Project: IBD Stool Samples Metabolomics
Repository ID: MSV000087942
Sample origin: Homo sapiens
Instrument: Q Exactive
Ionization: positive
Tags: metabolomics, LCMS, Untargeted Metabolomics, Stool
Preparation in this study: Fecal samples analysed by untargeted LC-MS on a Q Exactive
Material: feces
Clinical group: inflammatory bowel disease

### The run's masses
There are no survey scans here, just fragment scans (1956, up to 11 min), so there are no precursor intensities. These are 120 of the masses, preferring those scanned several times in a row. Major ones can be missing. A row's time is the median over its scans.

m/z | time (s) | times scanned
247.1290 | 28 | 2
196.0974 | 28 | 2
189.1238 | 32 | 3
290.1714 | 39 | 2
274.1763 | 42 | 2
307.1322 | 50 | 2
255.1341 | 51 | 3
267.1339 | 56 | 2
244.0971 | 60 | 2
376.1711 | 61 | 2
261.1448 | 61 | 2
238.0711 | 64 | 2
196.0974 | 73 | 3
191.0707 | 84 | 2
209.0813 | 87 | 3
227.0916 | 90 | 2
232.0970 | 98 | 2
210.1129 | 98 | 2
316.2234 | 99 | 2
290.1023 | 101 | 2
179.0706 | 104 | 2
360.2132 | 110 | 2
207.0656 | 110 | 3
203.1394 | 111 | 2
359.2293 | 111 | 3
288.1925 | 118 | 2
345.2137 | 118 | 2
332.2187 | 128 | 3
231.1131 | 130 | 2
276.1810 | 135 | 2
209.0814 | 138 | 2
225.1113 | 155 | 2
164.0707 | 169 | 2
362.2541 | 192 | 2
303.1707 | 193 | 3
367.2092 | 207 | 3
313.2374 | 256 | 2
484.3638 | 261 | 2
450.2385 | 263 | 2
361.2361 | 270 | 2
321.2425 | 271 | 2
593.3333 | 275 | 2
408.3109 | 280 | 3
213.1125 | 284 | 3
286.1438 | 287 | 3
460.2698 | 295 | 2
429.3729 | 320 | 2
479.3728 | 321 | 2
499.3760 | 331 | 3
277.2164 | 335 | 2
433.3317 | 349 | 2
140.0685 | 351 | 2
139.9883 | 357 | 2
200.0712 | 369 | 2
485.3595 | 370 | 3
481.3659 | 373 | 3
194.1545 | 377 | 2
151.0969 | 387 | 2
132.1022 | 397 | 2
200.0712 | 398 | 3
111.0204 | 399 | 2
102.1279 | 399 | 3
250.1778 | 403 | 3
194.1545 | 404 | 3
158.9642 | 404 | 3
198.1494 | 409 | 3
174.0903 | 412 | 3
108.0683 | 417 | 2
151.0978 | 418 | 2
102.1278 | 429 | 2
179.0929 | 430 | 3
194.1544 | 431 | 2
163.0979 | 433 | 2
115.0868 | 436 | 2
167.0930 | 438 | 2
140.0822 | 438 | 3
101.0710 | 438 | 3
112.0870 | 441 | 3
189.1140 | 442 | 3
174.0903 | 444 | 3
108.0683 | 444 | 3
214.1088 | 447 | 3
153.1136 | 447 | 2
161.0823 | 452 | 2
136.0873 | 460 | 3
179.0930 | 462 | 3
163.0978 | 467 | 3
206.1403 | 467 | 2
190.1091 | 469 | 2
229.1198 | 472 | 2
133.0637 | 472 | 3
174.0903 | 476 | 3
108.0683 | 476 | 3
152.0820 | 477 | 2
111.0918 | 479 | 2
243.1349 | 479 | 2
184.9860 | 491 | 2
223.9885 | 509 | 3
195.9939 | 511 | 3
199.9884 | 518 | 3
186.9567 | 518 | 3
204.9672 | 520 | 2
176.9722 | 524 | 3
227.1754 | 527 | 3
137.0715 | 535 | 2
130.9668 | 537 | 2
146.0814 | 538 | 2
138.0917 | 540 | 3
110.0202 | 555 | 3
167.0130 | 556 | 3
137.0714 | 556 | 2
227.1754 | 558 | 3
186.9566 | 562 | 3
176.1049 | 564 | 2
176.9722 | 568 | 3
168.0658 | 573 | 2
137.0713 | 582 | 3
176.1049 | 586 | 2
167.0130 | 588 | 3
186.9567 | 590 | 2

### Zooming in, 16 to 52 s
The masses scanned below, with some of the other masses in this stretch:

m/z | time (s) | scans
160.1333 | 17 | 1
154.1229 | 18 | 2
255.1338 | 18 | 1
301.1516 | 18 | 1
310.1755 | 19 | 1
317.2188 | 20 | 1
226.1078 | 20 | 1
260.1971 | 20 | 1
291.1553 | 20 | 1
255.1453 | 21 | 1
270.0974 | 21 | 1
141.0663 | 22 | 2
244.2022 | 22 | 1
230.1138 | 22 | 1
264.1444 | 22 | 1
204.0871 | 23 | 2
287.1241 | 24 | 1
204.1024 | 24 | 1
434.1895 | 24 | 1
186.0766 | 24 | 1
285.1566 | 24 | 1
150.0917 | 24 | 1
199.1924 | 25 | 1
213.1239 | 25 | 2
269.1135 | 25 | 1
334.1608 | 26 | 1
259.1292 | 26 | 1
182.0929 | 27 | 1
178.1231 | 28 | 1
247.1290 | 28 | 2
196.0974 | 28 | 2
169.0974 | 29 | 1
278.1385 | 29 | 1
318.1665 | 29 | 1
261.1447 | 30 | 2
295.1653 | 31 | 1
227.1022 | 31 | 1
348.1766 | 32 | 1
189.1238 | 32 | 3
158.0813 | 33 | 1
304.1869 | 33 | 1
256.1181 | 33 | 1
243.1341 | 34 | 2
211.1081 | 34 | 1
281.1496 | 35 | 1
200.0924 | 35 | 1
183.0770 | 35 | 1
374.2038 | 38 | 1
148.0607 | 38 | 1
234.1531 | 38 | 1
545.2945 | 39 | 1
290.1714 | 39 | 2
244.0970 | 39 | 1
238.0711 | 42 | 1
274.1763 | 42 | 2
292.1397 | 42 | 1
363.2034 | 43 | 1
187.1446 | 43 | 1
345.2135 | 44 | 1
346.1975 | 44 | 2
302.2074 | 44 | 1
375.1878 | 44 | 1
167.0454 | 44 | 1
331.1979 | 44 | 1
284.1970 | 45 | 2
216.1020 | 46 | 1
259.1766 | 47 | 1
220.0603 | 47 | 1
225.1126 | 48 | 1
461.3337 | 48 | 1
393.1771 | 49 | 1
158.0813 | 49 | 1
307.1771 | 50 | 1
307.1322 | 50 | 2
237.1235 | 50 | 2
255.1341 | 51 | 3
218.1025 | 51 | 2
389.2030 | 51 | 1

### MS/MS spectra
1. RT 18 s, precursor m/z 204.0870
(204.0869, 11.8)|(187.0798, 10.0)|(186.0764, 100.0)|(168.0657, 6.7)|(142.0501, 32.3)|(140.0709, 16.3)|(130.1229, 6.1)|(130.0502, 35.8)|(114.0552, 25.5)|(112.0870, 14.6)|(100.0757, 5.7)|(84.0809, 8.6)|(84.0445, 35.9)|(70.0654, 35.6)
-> Ion C8H14NO5+, likely [M+H]+ of C8H13NO5; structure open. Class: Carboxylic acids and derivatives.
Fragment ions:
- 70.0654 C4H8N+
- 84.0445 C4H6NO+
- 84.0809 C5H10N+
- 100.0757 C5H10NO+
- 114.0552 C5H8NO2+ (C3H6O3 lost)
- 130.0502 C5H8NO3+ (C3H6O2 lost)
- 140.0709 C7H10NO2+ (CH2O2 + H2O lost)
- 142.0501 C6H8NO3+ (C2H6O2 lost)
- 168.0657 C8H10NO3+ (2 H2O lost)
- 186.0764 C8H12NO4+ (H2O lost)
- 204.0869 C8H14NO5+ (precursor)

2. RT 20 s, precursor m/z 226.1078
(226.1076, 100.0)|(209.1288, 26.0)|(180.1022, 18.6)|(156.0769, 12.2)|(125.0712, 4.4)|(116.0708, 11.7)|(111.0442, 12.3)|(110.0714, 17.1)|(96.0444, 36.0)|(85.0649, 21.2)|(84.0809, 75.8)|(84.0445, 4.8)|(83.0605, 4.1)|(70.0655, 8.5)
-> Ion C11H16NO4+, likely [M+H]+ of C11H15NO4; structure open.
Fragment ions:
- 70.0655 C4H8N+
- 84.0445 C4H6NO+
- 84.0809 C5H10N+
- 85.0649 C5H9O+
- 96.0444 C5H6NO+
- 111.0442 C6H7O2+
- 116.0708 C5H10NO2+
- 180.1022 C10H14NO2+ (CH2O2 lost)
- 226.1076 C11H16NO4+ (precursor)

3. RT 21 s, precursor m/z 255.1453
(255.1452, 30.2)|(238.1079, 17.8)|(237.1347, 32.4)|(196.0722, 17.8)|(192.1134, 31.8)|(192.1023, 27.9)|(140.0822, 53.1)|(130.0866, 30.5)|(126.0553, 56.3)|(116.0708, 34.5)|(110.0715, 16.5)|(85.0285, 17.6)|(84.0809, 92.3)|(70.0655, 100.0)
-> [M+H]+ of C11H18N4O3; best candidate, uncertain: Argpyrimidine, Cc1nc(NCCCC(N)C(=O)O)nc(C)c1O. Class: Carboxylic acids and derivatives.
Fragment ions:
- 70.0655 C4H8N+
- 84.0809 C5H10N+
- 85.0285 C4H5O2+
- 110.0715 C5H8N3+
- 116.0708 C5H10NO2+
- 126.0553 C6H8NO2+
- 130.0866 C6H12NO2+
- 140.0822 C6H10N3O+
- 192.1134 C10H14N3O+ (CH5NO2 lost)
- 196.0722 C8H10N3O3+ (C3H9N lost)
- 237.1347 C11H17N4O2+ (H2O lost)
- 255.1452 C11H19N4O3+ (precursor)
Possible structures for C11H18N4O3 [M+H]+ (probability):
- 62% Argpyrimidine, Cc1nc(NCCCC(N)C(=O)O)nc(C)c1O
- 38% something else

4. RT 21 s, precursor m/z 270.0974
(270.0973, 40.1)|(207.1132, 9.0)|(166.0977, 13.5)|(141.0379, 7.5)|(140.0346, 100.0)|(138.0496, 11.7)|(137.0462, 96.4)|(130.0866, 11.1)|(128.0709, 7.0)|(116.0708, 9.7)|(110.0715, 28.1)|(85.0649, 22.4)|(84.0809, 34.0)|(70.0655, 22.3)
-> Tentative composition C12H16NO6+. A better scan would help confirm this.
Fragment ions:
- 70.0655 C4H8N+
- 84.0809 C5H10N+
- 85.0649 C5H9O+
- 116.0708 C5H10NO2+
- 128.0709 C6H10NO2+
- 130.0866 C6H12NO2+
- 140.0346 C6H6NO3+
- 270.0973 C12H16NO6+ (precursor)

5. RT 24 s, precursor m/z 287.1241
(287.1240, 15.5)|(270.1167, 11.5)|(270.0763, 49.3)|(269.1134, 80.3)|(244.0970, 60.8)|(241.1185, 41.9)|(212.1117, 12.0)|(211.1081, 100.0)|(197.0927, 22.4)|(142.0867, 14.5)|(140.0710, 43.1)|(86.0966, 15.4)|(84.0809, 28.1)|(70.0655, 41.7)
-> Ion C12H19N2O6+, likely [M+H]+ of C12H18N2O6; structure open.
Fragment ions:
- 70.0655 C4H8N+
- 84.0809 C5H10N+
- 86.0966 C5H12N+
- 140.0710 C7H10NO2+
- 142.0867 C7H12NO2+
- 197.0927 C9H13N2O3+ (C3H6O3 lost)
- 211.1081 C10H15N2O3+ (C2H4O3 lost)
- 241.1185 C11H17N2O4+ (CH2O2 lost)
- 269.1134 C12H17N2O5+ (H2O lost)
- 287.1240 C12H19N2O6+ (precursor)

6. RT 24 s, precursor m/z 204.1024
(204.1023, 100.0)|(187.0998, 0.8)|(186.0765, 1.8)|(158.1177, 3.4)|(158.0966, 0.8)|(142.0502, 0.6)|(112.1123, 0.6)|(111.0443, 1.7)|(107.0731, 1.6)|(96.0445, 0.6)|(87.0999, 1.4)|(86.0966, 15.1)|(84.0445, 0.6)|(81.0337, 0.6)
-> Tentative composition C12H14NO2+.

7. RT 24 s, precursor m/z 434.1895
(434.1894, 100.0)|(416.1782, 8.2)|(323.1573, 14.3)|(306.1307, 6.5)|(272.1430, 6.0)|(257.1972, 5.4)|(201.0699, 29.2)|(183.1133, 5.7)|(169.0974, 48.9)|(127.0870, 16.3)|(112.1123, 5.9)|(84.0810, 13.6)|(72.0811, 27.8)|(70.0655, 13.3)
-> Ion C17H32N5O4S2+, likely [M+H]+ of C17H31N5O4S2; structure open. Class: Carboxylic acids and derivatives.
Fragment ions:
- 70.0655 C4H8N+
- 72.0811 C4H10N+
- 84.0810 C5H10N+
- 112.1123 C7H14N+
- 127.0870 C6H11N2O+
- 169.0974 C8H13N2O2+
- 183.1133 C9H15N2O2+
- 257.1972 C12H25N4O2+
- 272.1430 C12H22N3O2S+
- 306.1307 C12H24N3O2S2+
- 323.1573 C12H27N4O2S2+
- 416.1782 C17H30N5O3S2+ (H2O lost)
- 434.1894 C17H32N5O4S2+ (precursor)

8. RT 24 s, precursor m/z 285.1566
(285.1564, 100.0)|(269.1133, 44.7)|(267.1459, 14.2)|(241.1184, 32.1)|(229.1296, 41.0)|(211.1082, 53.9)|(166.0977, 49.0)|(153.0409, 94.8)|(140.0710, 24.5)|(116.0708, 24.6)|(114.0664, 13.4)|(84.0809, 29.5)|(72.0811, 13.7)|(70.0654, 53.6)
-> Precursor loses H2O to 267.1459. Low-mass fragments fit 166.0977 C8H12N3O+, 140.0710 C7H10NO2+, 116.0708 C5H10NO2+, 114.0664 C4H8N3O+, 84.0809 C5H10N+, 72.0811 C4H10N+, 70.0654 C4H8N+. Commonly read as 84.0809 (lysine or pipecolate immonium), 70.0654 (proline immonium), though other structures fit. No confident formula. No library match.

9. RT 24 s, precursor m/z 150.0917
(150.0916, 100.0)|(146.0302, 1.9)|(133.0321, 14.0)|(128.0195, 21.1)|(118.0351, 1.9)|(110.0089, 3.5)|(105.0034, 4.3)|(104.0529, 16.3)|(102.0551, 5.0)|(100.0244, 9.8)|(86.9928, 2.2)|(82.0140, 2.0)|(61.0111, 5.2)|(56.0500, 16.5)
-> Tentative composition C9H12NO+. Another ion of the same compound would help confirm this.

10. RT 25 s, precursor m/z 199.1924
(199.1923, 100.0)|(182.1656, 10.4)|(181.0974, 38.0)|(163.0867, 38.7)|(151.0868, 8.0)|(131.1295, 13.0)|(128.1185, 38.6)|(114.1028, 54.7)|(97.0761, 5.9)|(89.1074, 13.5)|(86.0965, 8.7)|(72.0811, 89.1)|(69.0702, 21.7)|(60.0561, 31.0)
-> [M+H]+ of C10H22N4; best candidate, uncertain: 1-(4-aminobutyl)-2-(3-methylbut-2-enyl)guanidine, CC(C)=CCNC(=N)NCCCCN. Class: Organonitrogen compounds.
Fragment ions:
- 69.0702 C5H9+
- 72.0811 C4H10N+
- 86.0965 C5H12N+
- 89.1074 C4H13N2+
- 97.0761 C5H9N2+
- 114.1028 C5H12N3+ (C5H11N lost)
- 128.1185 C6H14N3+ (C4H9N lost)
- 131.1295 C5H15N4+ (C5H8 lost)
- 182.1656 C10H20N3+ (NH3 lost)
- 199.1923 C10H23N4+ (precursor)
Possible structures for C10H22N4 [M+H]+ (probability):
- 51% 1-(4-aminobutyl)-2-(3-methylbut-2-enyl)guanidine, CC(C)=CCNC(=N)NCCCCN
- 4% C=CC(C)(C)NC(=N)NCCCCN (in silico)
- 45% something else

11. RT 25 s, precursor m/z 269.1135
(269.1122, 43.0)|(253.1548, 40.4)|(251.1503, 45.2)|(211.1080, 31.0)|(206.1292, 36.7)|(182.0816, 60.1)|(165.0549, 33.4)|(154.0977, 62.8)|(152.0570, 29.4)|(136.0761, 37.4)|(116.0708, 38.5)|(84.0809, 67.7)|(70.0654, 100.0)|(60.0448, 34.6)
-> Ion C12H17N2O5+, likely [M+H]+ of C12H16N2O5; structure open. Class: Carboxylic acids and derivatives.
Fragment ions:
- 60.0448 C2H6NO+
- 70.0654 C4H8N+
- 84.0809 C5H10N+
- 116.0708 C5H10NO2+
- 136.0761 C8H10NO+
- 165.0549 C9H9O3+
- 182.0816 C9H12NO3+ (C3H5NO2 lost)
- 211.1080 C10H15N2O3+ (C2H2O2 lost)
- 269.1122 C12H17N2O5+ (precursor)
Possible structures for C12H16N2O5 [M+H]+ (probability):
- 40% Ser-Tyr, NC(CO)C(=O)NC(Cc1ccc(O)cc1)C(=O)O
- 60% something else

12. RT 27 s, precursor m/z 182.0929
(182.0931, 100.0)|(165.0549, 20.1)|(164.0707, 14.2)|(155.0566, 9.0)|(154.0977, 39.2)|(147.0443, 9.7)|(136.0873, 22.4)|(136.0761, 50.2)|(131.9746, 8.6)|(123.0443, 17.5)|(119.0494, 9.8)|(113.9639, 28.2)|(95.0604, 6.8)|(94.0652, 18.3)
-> Tentative composition C8H12N3O2+. The call may need more than this one scan.

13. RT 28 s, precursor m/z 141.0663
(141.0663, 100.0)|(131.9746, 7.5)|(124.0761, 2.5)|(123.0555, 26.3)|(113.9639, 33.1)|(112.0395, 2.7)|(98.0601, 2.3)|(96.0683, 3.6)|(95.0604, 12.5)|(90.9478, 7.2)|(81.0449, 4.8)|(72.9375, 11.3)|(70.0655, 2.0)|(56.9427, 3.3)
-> Tentative composition C6H9N2O2+.

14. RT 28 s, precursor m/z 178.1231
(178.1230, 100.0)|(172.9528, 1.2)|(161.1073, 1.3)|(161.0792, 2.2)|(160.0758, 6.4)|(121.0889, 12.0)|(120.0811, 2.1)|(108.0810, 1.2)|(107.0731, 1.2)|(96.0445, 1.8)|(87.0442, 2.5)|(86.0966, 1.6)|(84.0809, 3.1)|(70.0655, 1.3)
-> Tentative composition C11H16NO+.
Fragment ions:
- 70.0655 C4H8N+
- 84.0809 C5H10N+ (C6H6O lost)
- 86.0966 C5H12N+ (C6H4O lost)
- 96.0445 C5H6NO+ (C6H10 lost)
- 108.0810 C7H10N+ (C4H6O lost)
- 120.0811 C8H10N+ (C3H6O lost)
- 121.0889 C8H11N+•
- 178.1230 C11H16NO+ (precursor)

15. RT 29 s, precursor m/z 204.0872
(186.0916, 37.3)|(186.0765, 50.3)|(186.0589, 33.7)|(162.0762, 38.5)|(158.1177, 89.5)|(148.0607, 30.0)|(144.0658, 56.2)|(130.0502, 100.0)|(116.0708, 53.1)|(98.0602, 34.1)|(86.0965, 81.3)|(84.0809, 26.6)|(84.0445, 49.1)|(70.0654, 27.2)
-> [M+H]+ of C8H13NO5; a weak lead is 2-(propanoylamino)pentanedioic acid, CCC(=O)NC(CCC(=O)O)C(=O)O or something close to it. Class: Carboxylic acids and derivatives.
Fragment ions:
- 70.0654 C4H8N+
- 84.0445 C4H6NO+
- 84.0809 C5H10N+
- 86.0965 C5H12N+
- 98.0602 C5H8NO+
- 116.0708 C5H10NO2+ (C3H4O3 lost)
- 130.0502 C5H8NO3+ (C3H6O2 lost)
- 144.0658 C6H10NO3+ (C2H4O2 lost)
- 148.0607 C5H10NO4+ (C3H4O lost)
- 162.0762 C6H12NO4+ (C2H2O lost)
- 186.0765 C8H12NO4+ (H2O lost)
Possible structures for C8H13NO5 [M+H]+ (probability):
- 40% 2-(propanoylamino)pentanedioic acid, CCC(=O)NC(CCC(=O)O)C(=O)O
- 60% something else

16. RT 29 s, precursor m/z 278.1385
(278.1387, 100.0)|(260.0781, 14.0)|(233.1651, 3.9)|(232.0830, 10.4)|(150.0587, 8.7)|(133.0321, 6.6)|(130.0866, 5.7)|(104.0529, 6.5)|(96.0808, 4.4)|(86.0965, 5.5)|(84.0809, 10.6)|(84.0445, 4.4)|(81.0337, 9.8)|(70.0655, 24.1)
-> Tentative composition C15H20NO4+. A better scan would help confirm this.
Fragment ions:
- 70.0655 C4H8N+
- 81.0337 C5H5O+
- 84.0445 C4H6NO+
- 84.0809 C5H10N+
- 86.0965 C5H12N+
- 96.0808 C6H10N+
- 130.0866 C6H12NO2+
- 278.1387 C15H20NO4+ (precursor)

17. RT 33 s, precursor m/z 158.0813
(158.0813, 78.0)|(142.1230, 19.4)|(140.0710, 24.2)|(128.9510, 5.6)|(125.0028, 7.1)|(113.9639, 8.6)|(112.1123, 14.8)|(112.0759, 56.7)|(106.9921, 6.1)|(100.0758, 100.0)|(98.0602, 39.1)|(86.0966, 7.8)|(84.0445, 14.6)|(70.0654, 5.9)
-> Ion C7H12NO3+, likely [M+H]+ of C7H11NO3; structure open.
Fragment ions:
- 70.0654 C4H8N+ (C3H4O3 lost)
- 84.0445 C4H6NO+ (C3H6O2 lost)
- 86.0966 C5H12N+ (C2O3 lost)
- 98.0602 C5H8NO+ (C2H4O2 lost)
- 100.0758 C5H10NO+ (C2H2O2 lost)
- 112.0759 C6H10NO+ (CH2O2 lost)
- 140.0710 C7H10NO2+ (H2O lost)
- 158.0813 C7H12NO3+ (precursor)
Possible structures for C7H11NO3 [M+H]+ (probability):
- 14% N-acetylproline, CC(=O)N1CCCC1C(=O)O
- 86% something else

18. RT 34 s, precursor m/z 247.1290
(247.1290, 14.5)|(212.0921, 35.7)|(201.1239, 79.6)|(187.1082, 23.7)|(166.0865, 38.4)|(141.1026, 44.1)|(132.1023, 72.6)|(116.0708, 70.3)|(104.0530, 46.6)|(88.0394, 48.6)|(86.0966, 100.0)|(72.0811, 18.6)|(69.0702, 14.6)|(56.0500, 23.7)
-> [M+H]+ of C10H18N2O5; a weak lead is Asp-Ile, CCC(C)C(NC(=O)C(N)CC(=O)O)C(=O)O or something close to it. Class: Carboxylic acids and derivatives.
Fragment ions:
- 56.0500 C3H6N+
- 69.0702 C5H9+
- 72.0811 C4H10N+
- 86.0966 C5H12N+
- 88.0394 C3H6NO2+
- 116.0708 C5H10NO2+
- 132.1023 C6H14NO2+
- 141.1026 C7H13N2O+
- 166.0865 C9H12NO2+
- 187.1082 C8H15N2O3+ (C2H4O2 lost)
- 201.1239 C9H17N2O3+ (CH2O2 lost)
- 212.0921 C10H14NO4+ (H2O + NH3 lost)
- 247.1290 C10H19N2O5+ (precursor)

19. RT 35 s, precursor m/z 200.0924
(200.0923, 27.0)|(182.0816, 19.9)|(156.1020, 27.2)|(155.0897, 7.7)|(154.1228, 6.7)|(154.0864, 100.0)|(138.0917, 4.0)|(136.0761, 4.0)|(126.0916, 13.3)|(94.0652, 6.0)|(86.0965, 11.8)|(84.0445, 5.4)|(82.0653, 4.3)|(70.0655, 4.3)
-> Tentative composition C9H14NO4+.
Fragment ions:
- 70.0655 C4H8N+
- 82.0653 C5H8N+
- 84.0445 C4H6NO+
- 86.0965 C5H12N+
- 94.0652 C6H8N+
- 126.0916 C7H12NO+ (C2H2O3 lost)
- 136.0761 C8H10NO+ (CH2O2 + H2O lost)
- 154.0864 C8H12NO2+ (CH2O2 lost)
- 156.1020 C8H14NO2+ (CO2 lost)
- 182.0816 C9H12NO3+ (H2O lost)
- 200.0923 C9H14NO4+ (precursor)

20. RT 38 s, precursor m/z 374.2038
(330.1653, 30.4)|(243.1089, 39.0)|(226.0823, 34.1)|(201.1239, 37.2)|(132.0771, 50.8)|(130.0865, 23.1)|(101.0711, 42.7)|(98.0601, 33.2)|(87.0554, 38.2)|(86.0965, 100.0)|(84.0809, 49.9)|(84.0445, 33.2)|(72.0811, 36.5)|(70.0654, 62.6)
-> Ion C15H28N5O6+, likely [M+H]+ of C15H27N5O6; structure open.
Fragment ions:
- 70.0654 C4H8N+
- 72.0811 C4H10N+
- 84.0445 C4H6NO+
- 84.0809 C5H10N+
- 86.0965 C5H12N+
- 87.0554 C3H7N2O+
- 98.0601 C5H8NO+
- 101.0711 C4H9N2O+
- 130.0865 C6H12NO2+
- 132.0771 C4H10N3O2+
- 201.1239 C9H17N2O3+
- 226.0823 C9H12N3O4+
- 243.1089 C9H15N4O4+

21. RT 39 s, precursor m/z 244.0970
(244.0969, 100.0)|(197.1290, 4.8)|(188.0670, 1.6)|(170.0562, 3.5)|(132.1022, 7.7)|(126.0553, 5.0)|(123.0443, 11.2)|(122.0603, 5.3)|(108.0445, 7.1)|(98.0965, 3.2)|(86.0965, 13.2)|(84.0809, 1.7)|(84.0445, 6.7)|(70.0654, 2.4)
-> Ion C14H14NO3+, likely [M+H]+ of C14H13NO3; structure open.

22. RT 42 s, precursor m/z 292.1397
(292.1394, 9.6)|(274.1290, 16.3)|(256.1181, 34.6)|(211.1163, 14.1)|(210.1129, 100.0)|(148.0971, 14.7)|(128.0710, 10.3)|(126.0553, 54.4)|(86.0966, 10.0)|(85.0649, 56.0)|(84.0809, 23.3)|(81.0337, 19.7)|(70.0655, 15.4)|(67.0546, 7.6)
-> Ion C12H22NO7+, likely [M+H]+ of C12H21NO7; structure open.
Fragment ions:
- 67.0546 C5H7+
- 70.0655 C4H8N+
- 81.0337 C5H5O+
- 84.0809 C5H10N+
- 85.0649 C5H9O+
- 86.0966 C5H12N+
- 126.0553 C6H8NO2+
- 128.0710 C6H10NO2+
- 148.0971 C6H14NO3+
- 210.1129 C11H16NO3+
- 256.1181 C12H18NO5+ (2 H2O lost)
- 274.1290 C12H20NO6+ (H2O lost)
- 292.1394 C12H22NO7+ (precursor)

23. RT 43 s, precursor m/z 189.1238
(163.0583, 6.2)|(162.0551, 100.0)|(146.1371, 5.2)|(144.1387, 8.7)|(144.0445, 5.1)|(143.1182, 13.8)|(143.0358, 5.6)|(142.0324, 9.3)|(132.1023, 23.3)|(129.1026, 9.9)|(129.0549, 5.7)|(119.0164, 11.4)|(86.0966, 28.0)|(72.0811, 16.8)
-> Ion C8H17N2O3+, likely [M+H]+ of C8H16N2O3; structure open. Some main peaks are unassigned, so the spectrum may be mixed.

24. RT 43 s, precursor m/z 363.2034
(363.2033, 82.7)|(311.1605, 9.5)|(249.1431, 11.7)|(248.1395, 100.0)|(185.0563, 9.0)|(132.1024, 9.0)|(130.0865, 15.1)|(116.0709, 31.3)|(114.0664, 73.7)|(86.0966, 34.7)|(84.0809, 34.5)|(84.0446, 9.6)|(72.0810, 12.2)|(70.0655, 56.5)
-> Low-mass fragments fit 132.1024 C6H14NO2+, 130.0865 C6H12NO2+, 116.0709 C5H10NO2+, 114.0664 C4H8N3O+, 86.0966 C5H12N+, 84.0809 C5H10N+, 84.0446 C4H6NO+, 72.0810 C4H10N+, 70.0655 C4H8N+. Commonly read as 86.0966 (leucine or isoleucine immonium), 84.0809 (lysine or pipecolate immonium), 70.0655 (proline immonium), though other structures fit. Candidate ion formulas, none certain: C18H27N4O4+ 0.13. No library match.

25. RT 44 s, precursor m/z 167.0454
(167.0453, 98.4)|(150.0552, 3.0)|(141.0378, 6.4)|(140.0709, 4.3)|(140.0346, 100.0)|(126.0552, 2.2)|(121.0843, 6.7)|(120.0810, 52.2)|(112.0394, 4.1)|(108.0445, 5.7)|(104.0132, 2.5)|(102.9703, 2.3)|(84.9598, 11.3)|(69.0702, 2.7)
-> Ion C7H7N2O3+, likely [M+H]+ of C7H6N2O3; structure open. Class: Pyridines and derivatives.
Fragment ions:
- 108.0445 C6H6NO+ (CHNO2 lost)
- 112.0394 C5H6NO2+ (C2HNO lost)
- 140.0346 C6H6NO3+ (HCN lost)
- 167.0453 C7H7N2O3+ (precursor)

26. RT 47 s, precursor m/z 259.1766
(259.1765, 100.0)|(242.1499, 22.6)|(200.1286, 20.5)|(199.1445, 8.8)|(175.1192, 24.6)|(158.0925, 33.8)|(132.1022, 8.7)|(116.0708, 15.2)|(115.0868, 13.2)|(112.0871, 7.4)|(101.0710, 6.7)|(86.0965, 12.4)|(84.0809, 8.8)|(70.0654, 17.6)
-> C11H22N4O3, [M+H]+: Arg-C5:0 or an isomer (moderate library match). CCCCC(=O)NC(CCCNC(=N)N)C(=O)O.
Fragment ions:
- 70.0654 C4H8N+
- 86.0965 C5H12N+
- 112.0871 C5H10N3+
- 115.0868 C5H11N2O+
- 116.0708 C5H10NO2+
- 158.0925 C6H12N3O2+
- 175.1192 C6H15N4O2+ (C5H8O lost)
- 199.1445 C10H19N2O2+ (CH4N2O lost)
- 200.1286 C10H18NO3+ (CH5N3 lost)
- 242.1499 C11H20N3O3+ (NH3 lost)
- 259.1765 C11H23N4O3+ (precursor)

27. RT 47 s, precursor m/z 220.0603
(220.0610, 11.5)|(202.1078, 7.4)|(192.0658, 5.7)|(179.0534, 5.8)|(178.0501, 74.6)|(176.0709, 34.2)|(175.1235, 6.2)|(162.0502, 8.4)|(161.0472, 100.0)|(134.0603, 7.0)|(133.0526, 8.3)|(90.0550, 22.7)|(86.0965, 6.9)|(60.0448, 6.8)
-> Composition C11H10NO4+; not identified further.
Fragment ions:
- 134.0603 C8H8NO+ (C3H2O3 lost)
- 161.0472 C9H7NO2+•
- 176.0709 C10H10NO2+ (CO2 lost)
- 178.0501 C9H8NO3+ (C2H2O lost)
- 192.0658 C10H10NO3+ (CO lost)
- 220.0610 C11H10NO4+ (precursor)

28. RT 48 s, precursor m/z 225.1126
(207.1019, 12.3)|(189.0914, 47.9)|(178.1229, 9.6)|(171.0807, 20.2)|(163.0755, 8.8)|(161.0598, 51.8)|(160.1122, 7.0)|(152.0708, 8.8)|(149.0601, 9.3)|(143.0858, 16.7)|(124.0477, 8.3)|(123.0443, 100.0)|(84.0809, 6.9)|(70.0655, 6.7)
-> Ion C12H17O4+, likely [M+H]+ of C12H16O4; structure open.
Fragment ions:
- 123.0443 C7H7O2+
- 143.0858 C11H11+
- 149.0601 C9H9O2+ (C3H8O2 lost)
- 161.0598 C10H9O2+
- 163.0755 C10H11O2+ (C2H6O2 lost)
- 171.0807 C12H11O+ (3 H2O lost)
- 189.0914 C12H13O2+ (2 H2O lost)
- 207.1019 C12H15O3+ (H2O lost)

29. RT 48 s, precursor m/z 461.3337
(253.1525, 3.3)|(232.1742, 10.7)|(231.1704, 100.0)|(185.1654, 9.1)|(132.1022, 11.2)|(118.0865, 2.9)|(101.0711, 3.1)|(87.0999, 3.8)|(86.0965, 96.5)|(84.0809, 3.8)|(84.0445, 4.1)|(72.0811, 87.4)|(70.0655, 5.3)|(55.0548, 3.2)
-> Composition C22H45N4O6+; not identified further. Class: Carboxylic acids and derivatives.
Fragment ions:
- 70.0655 C4H8N+
- 72.0811 C4H10N+
- 84.0445 C4H6NO+
- 86.0965 C5H12N+
- 132.1022 C6H14NO2+
- 185.1654 C10H21N2O+
- 231.1704 C11H23N2O3+

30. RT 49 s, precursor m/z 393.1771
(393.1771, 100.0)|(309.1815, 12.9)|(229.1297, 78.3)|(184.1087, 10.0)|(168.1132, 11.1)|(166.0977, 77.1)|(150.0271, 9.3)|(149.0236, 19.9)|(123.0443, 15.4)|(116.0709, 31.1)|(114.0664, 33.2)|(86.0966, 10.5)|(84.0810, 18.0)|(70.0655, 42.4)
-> Tentative composition C18H25N4O6+.
Fragment ions:
- 70.0655 C4H8N+
- 84.0810 C5H10N+
- 86.0966 C5H12N+
- 114.0664 C4H8N3O+
- 116.0709 C5H10NO2+
- 123.0443 C7H7O2+
- 149.0236 C8H5O3+
- 166.0977 C8H12N3O+
- 168.1132 C8H14N3O+
- 184.1087 C8H14N3O2+
- 229.1297 C9H17N4O3+
- 309.1815 C16H25N2O4+ (C2N2O2 lost)
- 393.1771 C18H25N4O6+ (precursor)

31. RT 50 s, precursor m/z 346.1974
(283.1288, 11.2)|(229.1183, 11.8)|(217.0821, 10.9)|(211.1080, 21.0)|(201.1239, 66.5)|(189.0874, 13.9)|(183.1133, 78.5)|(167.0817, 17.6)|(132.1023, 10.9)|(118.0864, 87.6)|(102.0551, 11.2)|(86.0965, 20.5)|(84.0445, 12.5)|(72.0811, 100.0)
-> [M+H]+ of C15H27N3O6; a weak lead is Glu-Val-Val, CC(C)C(NC(=O)C(NC(=O)C(N)CCC(=O)O)C(C)C)C(=O)O or something close to it. Class: Polypeptides.
Fragment ions:
- 72.0811 C4H10N+
- 84.0445 C4H6NO+
- 86.0965 C5H12N+
- 102.0551 C4H8NO2+
- 118.0864 C5H12NO2+
- 132.1023 C6H14NO2+
- 167.0817 C8H11N2O2+
- 183.1133 C9H15N2O2+
- 189.0874 C7H13N2O4+
- 201.1239 C9H17N2O3+
- 211.1080 C10H15N2O3+
- 217.0821 C8H13N2O5+
- 229.1183 C10H17N2O4+
- 283.1288 C13H19N2O5+

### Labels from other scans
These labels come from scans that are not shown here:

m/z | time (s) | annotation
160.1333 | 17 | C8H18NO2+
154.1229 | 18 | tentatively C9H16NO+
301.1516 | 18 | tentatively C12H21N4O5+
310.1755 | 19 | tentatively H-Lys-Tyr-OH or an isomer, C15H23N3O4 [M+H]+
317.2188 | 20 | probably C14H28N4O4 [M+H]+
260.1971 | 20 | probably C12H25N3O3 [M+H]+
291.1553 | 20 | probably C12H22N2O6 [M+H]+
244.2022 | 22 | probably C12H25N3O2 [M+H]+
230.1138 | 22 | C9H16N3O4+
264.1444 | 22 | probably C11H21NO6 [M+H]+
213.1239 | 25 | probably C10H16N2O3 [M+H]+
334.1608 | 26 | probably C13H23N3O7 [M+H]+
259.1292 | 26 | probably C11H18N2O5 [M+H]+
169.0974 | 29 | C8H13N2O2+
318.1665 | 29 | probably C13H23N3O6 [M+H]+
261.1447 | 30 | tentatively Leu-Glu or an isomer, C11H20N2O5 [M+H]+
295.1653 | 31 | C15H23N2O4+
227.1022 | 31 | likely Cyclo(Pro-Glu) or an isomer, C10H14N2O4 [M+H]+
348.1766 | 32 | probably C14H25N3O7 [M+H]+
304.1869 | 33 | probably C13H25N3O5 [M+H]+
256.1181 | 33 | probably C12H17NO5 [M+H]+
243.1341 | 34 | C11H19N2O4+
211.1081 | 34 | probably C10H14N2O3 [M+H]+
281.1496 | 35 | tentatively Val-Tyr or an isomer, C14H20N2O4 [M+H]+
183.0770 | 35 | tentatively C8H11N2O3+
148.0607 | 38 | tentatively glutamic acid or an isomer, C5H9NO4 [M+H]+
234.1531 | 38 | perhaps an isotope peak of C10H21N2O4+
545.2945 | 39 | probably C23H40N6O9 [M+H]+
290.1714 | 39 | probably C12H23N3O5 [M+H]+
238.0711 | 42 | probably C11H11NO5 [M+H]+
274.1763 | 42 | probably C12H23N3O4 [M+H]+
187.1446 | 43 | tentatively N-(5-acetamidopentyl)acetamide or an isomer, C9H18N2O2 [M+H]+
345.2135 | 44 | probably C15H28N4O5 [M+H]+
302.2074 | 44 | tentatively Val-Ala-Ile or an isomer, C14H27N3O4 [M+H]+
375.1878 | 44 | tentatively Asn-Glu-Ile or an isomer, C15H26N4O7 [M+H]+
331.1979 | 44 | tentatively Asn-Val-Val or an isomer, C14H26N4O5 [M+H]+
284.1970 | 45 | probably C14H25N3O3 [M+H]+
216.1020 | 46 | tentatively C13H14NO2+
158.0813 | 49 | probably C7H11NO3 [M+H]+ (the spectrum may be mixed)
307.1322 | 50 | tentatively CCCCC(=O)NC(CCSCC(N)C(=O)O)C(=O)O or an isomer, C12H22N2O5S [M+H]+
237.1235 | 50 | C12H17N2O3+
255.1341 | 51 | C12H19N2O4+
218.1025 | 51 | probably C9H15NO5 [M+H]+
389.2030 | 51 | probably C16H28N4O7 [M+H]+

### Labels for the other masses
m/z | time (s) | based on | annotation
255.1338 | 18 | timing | probably [M+H-2H2O]+ of the molecule that gives 291.1553 (C12H22N2O6)
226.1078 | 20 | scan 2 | probably C11H15NO4 [M+H]+
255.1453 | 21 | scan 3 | tentatively Argpyrimidine, C11H18N4O3 [M+H]+
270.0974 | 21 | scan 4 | tentatively C12H16NO6+
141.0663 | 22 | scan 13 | tentatively C6H9N2O2+
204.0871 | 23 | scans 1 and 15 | tentatively 2-(propanoylamino)pentanedioic acid or an isomer, C8H13NO5 [M+H]+
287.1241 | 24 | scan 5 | probably C12H18N2O6 [M+H]+
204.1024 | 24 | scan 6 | tentatively C12H14NO2+
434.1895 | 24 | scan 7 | probably C17H31N5O4S2 [M+H]+
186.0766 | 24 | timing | probably [M+H-H2O]+ of the molecule that gives 204.0871 (tentatively 2-(propanoylamino)pentanedioic acid or an isomer)
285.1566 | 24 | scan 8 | no label
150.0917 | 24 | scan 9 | tentatively C9H12NO+
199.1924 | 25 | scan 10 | tentatively 1-(4-aminobutyl)-2-(3-methylbut-2-enyl)guanidine, C10H22N4 [M+H]+
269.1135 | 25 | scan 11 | probably C12H16N2O5 [M+H]+
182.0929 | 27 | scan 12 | tentatively C8H12N3O2+
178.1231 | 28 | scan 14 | tentatively C11H16NO+
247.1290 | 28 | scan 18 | tentatively Asp-Ile or an isomer, C10H18N2O5 [M+H]+
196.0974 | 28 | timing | probably [M+H-NH3]+ of the molecule that gives 213.1239 (C10H16N2O3)
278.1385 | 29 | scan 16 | tentatively C15H20NO4+
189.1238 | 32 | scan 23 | probably C8H16N2O3 [M+H]+ (the spectrum may be mixed)
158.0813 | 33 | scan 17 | probably C7H11NO3 [M+H]+
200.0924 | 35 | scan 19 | tentatively C9H14NO4+
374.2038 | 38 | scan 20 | probably C15H27N5O6 [M+H]+
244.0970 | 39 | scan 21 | probably C14H13NO3 [M+H]+
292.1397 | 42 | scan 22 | probably C12H21NO7 [M+H]+
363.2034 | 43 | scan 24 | no label
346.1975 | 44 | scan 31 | tentatively Glu-Val-Val or an isomer, C15H27N3O6 [M+H]+
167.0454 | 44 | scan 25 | probably C7H6N2O3 [M+H]+
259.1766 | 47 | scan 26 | tentatively Arg-C5:0 or an isomer, C11H22N4O3 [M+H]+
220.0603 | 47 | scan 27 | C11H10NO4+
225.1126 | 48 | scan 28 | probably C12H16O4 [M+H]+
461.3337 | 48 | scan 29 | C22H45N4O6+
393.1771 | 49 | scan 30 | tentatively C18H25N4O6+
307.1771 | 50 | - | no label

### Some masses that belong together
- At 20 s, 2 masses probably come from one molecule, C12H22N2O6: 291.1553 [M+H]+ and 255.1338 [M+H-2H2O]+.
- At 23 s, 2 masses probably come from one molecule, tentatively 2-(propanoylamino)pentanedioic acid or an isomer (C8H13NO5): 204.0871 [M+H]+ and 186.0766 [M+H-H2O]+.
- At 25 s, 2 masses probably come from one molecule, C10H16N2O3: 213.1239 [M+H]+ and 196.0974 [M+H-NH3]+.